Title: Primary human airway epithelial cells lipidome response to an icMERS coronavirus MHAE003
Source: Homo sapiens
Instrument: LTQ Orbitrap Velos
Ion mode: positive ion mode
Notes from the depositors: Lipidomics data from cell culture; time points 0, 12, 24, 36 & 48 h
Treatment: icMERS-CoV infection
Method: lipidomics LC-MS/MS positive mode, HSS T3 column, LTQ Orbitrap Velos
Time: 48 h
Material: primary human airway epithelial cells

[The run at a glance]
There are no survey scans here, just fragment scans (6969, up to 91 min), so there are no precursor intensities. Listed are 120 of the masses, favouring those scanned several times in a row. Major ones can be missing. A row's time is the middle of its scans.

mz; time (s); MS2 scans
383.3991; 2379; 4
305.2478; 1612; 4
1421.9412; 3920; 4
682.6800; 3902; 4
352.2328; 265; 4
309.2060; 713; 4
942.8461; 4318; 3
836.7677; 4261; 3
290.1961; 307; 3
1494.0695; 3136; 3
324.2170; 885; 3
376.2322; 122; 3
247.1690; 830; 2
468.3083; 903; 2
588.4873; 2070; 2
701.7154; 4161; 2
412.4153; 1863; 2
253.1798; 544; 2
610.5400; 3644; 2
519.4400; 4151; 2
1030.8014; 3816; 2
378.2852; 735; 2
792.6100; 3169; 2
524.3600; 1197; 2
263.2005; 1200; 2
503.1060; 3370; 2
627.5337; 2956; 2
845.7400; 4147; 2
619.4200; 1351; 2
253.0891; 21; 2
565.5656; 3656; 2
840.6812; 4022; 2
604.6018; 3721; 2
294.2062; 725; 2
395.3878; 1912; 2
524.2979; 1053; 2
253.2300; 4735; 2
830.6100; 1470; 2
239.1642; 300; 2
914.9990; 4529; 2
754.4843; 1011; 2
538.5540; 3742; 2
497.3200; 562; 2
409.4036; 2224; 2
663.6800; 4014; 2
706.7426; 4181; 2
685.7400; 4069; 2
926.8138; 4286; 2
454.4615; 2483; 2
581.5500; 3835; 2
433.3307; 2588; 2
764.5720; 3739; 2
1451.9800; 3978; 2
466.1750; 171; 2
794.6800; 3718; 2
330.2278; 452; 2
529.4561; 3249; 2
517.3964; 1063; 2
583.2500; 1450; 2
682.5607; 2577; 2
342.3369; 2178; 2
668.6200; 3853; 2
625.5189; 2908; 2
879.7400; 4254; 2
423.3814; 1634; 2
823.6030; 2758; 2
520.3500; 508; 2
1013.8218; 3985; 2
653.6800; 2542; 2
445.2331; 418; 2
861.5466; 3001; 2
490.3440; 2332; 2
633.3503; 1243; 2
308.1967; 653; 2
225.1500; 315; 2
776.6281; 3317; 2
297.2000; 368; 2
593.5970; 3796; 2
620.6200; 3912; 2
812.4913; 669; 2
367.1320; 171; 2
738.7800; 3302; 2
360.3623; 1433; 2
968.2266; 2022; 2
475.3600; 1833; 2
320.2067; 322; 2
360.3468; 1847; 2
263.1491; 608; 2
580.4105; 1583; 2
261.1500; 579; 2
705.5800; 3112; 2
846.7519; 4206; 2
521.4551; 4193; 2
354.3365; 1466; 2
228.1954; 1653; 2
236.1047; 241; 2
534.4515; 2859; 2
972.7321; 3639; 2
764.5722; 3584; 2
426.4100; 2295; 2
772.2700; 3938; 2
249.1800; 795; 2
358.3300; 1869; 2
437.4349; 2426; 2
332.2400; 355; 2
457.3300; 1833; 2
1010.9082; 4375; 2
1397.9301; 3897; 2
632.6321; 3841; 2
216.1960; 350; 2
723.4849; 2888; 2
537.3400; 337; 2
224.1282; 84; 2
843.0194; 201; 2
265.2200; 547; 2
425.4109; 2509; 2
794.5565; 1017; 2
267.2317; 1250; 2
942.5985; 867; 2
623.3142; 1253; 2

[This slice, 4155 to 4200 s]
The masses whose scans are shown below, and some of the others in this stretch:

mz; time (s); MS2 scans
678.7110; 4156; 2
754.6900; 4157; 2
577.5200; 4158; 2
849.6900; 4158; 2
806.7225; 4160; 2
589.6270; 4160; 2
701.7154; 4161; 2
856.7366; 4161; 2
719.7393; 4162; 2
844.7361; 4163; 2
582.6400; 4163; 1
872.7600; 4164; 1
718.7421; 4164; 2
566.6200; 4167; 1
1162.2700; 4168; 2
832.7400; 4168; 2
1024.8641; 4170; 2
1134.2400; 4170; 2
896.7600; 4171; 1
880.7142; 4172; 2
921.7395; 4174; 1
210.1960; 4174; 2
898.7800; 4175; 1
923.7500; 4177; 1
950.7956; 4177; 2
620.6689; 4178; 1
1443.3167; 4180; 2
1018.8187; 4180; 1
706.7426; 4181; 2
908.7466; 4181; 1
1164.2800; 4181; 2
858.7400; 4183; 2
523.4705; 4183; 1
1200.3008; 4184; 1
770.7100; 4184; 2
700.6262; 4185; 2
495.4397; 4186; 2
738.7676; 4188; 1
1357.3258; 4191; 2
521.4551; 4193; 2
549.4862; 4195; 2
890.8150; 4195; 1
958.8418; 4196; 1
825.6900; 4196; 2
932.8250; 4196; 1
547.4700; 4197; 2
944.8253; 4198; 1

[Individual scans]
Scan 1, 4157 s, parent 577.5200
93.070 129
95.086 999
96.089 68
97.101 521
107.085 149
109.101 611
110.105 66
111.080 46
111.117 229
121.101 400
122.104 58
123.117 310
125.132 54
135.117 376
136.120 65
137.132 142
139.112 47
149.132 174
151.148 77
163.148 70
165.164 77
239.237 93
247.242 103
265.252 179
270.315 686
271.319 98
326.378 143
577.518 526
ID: C37H69O4+; most likely C37H70O5 as [M+H-H2O]+. No structure assigned. Class: Glycerolipids.
Peak formulas, by exact mass: 577.518: C37H69O4+ precursor; 265.252: C18H33O+; 247.242: C18H31+; 239.237: C16H31O+; 165.164: C12H21+; 163.148: C12H19+; 151.148: C11H19+; 149.132: C11H17+; 139.112: C9H15O+; 137.132: C10H17+; 135.117: C10H15+; 125.132: C9H17+; 123.117: C9H15+; 121.101: C9H13+; 111.117: C8H15+; 111.080: C7H11O+; 109.101: C8H13+; 107.085: C8H11+; 97.101: C7H13+; 95.086: C7H11+; 93.070: C7H9+

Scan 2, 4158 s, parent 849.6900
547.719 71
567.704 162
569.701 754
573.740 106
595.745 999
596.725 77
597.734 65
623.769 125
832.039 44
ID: Best ion formula, uncertain: C53H94NaO6+. This scan alone may not settle the call.

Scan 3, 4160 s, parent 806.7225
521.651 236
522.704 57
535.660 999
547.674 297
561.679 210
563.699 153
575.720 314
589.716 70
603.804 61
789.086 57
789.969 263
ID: The ion is C50H96NO6+. This scan alone may not settle the call.

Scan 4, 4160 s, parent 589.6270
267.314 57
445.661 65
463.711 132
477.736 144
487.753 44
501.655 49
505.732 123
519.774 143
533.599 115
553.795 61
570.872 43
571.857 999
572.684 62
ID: Likely inorganic or metal-containing ion.

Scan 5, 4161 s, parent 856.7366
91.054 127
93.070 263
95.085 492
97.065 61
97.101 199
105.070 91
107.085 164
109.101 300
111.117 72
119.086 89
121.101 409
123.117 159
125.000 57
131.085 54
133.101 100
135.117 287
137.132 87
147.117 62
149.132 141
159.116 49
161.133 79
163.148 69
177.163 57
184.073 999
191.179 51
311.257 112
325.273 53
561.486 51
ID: Small ions: 163.148 C12H19+, 161.133 C12H17+, 149.132 C11H17+, 147.117 C11H15+, 137.132 C10H17+, 135.117 C10H15+, 133.101 C10H13+, 131.085 C10H11+, 123.117 C9H15+, 121.101 C9H13+, 119.086 C9H11+, 111.117 C8H15+, 109.101 C8H13+, 107.085 C8H11+, 105.070 C8H9+, 97.101 C7H13+, 95.085 C7H11+, 93.070 C7H9+, 91.054 C7H7+.

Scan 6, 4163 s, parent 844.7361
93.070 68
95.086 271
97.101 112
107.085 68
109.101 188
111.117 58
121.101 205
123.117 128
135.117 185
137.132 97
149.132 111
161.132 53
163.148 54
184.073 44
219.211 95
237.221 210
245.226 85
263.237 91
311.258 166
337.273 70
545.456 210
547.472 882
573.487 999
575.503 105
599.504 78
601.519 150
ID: [M+NH4]+ of TG 50:4, C53H94O6 (rule-based lipid annotation). Only the total of carbons and double bonds is known.
Peak formulas, by exact mass: 601.519: C39H69O4+; 599.504: C39H67O4+; 575.503: C37H67O4+; 573.487: C37H65O4+; 547.472: C35H63O4+; 545.456: C35H61O4+; 337.273: C21H37O3+; 311.258: C19H35O3+; 263.237: C18H31O+; 245.226: C18H29+; 237.221: C16H29O+; 219.211: C16H27+; 163.148: C12H19+; 161.132: C12H17+; 149.132: C11H17+; 137.132: C10H17+; 135.117: C10H15+; 123.117: C9H15+; 121.101: C9H13+; 111.117: C8H15+; 109.101: C8H13+; 107.085: C8H11+; 97.101: C7H13+; 95.086: C7H11+; 93.070: C7H9+

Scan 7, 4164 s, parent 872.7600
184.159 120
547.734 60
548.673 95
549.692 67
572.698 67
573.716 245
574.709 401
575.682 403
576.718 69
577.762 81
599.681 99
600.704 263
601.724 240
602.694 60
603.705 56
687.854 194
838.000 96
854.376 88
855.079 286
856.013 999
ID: Best ion formula, uncertain: C51H104N2O6P+. What was isolated is the M+1 isotope of that ion.

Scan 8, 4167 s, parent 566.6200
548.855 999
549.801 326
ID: Likely inorganic or metal-containing ion. This scan alone may not settle the call.

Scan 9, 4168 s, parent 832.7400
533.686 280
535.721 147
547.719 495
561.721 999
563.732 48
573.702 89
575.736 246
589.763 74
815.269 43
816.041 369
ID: The ion is C52H98NO6+. This scan alone may not settle the call. Some main peaks are unassigned, so the spectrum may be mixed.

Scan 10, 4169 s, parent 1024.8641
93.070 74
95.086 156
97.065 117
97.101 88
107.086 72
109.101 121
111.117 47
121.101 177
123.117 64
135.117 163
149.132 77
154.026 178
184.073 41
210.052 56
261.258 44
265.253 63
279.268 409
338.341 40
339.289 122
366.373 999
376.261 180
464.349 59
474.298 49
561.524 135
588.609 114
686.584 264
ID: Small ions: 149.132 C11H17+, 135.117 C10H15+, 123.117 C9H15+, 121.101 C9H13+, 109.101 C8H13+, 107.086 C8H11+, 97.101 C7H13+, 97.065 C6H9O+, 95.086 C7H11+, 93.070 C7H9+.

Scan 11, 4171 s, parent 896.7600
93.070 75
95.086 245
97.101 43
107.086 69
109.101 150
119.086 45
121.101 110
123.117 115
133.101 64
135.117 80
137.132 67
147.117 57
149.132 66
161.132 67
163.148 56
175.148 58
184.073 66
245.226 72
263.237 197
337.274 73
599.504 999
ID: Small ions: 163.148 C12H19+, 161.132 C12H17+, 149.132 C11H17+, 147.117 C11H15+, 137.132 C10H17+, 135.117 C10H15+, 133.101 C10H13+, 123.117 C9H15+, 121.101 C9H13+, 109.101 C8H13+, 107.086 C8H11+, 95.086 C7H11+, 93.070 C7H9+.

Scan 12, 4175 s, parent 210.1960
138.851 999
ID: The ion is C12H24N3+. This scan alone may not settle the call. Some main peaks are unassigned, so the spectrum may be mixed.

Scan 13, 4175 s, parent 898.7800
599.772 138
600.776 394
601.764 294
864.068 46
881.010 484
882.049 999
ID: Best ion formula, uncertain: C57H104NO6+. This scan alone may not settle the call. Some main peaks are unassigned, so the spectrum may be mixed.

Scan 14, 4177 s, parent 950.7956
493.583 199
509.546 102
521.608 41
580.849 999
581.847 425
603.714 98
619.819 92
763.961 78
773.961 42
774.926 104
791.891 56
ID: Best ion formula, uncertain: C57H108NO9+. This scan alone may not settle the call. Some main peaks are unassigned, so the spectrum may be mixed.

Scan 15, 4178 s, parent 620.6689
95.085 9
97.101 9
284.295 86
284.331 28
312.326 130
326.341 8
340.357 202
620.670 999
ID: Best ion formula, uncertain: C42H86NO+.
Peak formulas, by exact mass: 620.670: C42H86NO+ precursor; 340.357: C22H46NO+; 326.341: C21H44NO+; 312.326: C20H42NO+; 284.331: C19H42N+; 284.295: C18H38NO+; 97.101: C7H13+; 95.085: C7H11+

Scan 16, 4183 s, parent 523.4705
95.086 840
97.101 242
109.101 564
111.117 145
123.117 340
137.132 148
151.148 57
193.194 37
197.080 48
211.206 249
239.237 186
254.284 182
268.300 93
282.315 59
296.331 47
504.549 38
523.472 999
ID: Best ion formula, uncertain: C33H63O4+.
Peak formulas, by exact mass: 523.472: C33H63O4+ precursor; 239.237: C16H31O+; 211.206: C14H27O+; 193.194: C14H25+; 151.148: C11H19+; 137.132: C10H17+; 123.117: C9H15+; 111.117: C8H15+; 109.101: C8H13+; 97.101: C7H13+; 95.086: C7H11+

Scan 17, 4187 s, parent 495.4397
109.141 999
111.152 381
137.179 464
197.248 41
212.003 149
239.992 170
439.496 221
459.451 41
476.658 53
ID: The ion is C31H59O4+. This scan alone may not settle the call.

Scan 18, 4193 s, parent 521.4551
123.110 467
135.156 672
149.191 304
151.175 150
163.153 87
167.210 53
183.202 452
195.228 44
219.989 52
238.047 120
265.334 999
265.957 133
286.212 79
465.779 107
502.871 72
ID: The ion is C33H61O4+. This scan alone may not settle the call.

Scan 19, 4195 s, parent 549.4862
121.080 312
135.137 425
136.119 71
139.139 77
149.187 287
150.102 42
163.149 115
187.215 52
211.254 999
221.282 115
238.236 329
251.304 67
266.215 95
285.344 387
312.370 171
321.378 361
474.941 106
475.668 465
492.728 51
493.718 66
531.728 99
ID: The ion is C35H65O4+. This scan alone may not settle the call.

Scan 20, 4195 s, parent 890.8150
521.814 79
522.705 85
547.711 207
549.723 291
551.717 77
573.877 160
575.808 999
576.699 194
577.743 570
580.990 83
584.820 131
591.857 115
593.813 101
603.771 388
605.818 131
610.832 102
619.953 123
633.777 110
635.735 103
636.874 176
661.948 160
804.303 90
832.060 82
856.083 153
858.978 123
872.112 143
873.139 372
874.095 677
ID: Best ion formula, uncertain: C56H108NO6+.

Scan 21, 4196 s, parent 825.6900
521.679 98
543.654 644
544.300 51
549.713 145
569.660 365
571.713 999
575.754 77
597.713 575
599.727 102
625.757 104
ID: Best ion formula, uncertain: C51H94NaO6+. This scan alone may not settle the call.

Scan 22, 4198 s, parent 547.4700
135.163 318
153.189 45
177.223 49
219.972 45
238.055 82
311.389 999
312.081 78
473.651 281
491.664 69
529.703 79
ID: The ion is C35H63O4+. This scan alone may not settle the call.

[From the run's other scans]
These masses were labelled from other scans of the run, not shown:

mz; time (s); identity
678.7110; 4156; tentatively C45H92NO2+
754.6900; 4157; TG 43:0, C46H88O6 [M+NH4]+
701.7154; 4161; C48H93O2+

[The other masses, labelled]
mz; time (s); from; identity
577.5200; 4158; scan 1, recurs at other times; probably C37H70O5 [M+H-H2O]+ (perhaps background, or a peak's tail)
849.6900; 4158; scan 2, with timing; probably [M+Na]+ of the molecule that gives 844.7361 (TG 50:4)
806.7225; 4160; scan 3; probably C50H96NO6+
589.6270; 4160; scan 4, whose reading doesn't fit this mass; no label
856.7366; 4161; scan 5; no label
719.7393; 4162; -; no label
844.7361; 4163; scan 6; TG 50:4, C53H94O6 [M+NH4]+
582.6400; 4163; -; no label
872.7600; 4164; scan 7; perhaps an isotope peak of C51H104N2O6P+
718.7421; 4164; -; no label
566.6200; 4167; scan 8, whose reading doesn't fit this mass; no label
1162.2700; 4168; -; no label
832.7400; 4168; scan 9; probably C52H98NO6+ (the spectrum may be mixed)
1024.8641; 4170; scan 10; no label
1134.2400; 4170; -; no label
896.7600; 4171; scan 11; no label
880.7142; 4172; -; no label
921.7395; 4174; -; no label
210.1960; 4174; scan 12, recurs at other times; probably C12H24N3+ (the spectrum may be mixed) (perhaps background, or a peak's tail)
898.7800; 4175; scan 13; tentatively C57H104NO6+ (the spectrum may be mixed)
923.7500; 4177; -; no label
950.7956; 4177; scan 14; tentatively C57H108NO9+ (the spectrum may be mixed)
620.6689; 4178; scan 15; tentatively C42H86NO+
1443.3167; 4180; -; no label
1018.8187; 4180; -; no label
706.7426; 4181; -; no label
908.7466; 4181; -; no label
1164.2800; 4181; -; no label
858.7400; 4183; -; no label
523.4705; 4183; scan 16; tentatively C33H63O4+
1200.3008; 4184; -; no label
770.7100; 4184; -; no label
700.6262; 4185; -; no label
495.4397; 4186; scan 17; probably C31H59O4+
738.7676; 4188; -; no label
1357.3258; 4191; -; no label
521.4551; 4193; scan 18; probably C33H61O4+
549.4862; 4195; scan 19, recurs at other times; probably C35H65O4+ (perhaps background, or a peak's tail)
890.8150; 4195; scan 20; tentatively C56H108NO6+
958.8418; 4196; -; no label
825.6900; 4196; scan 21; tentatively C51H94NaO6+
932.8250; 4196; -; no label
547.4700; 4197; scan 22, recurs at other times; probably C35H63O4+ (perhaps background, or a peak's tail)
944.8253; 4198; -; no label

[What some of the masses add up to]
- At 4163 s, 2 masses probably come from one molecule, TG 50:4 (C53H94O6): 844.7361 [M+NH4]+ and 849.6900 [M+Na]+.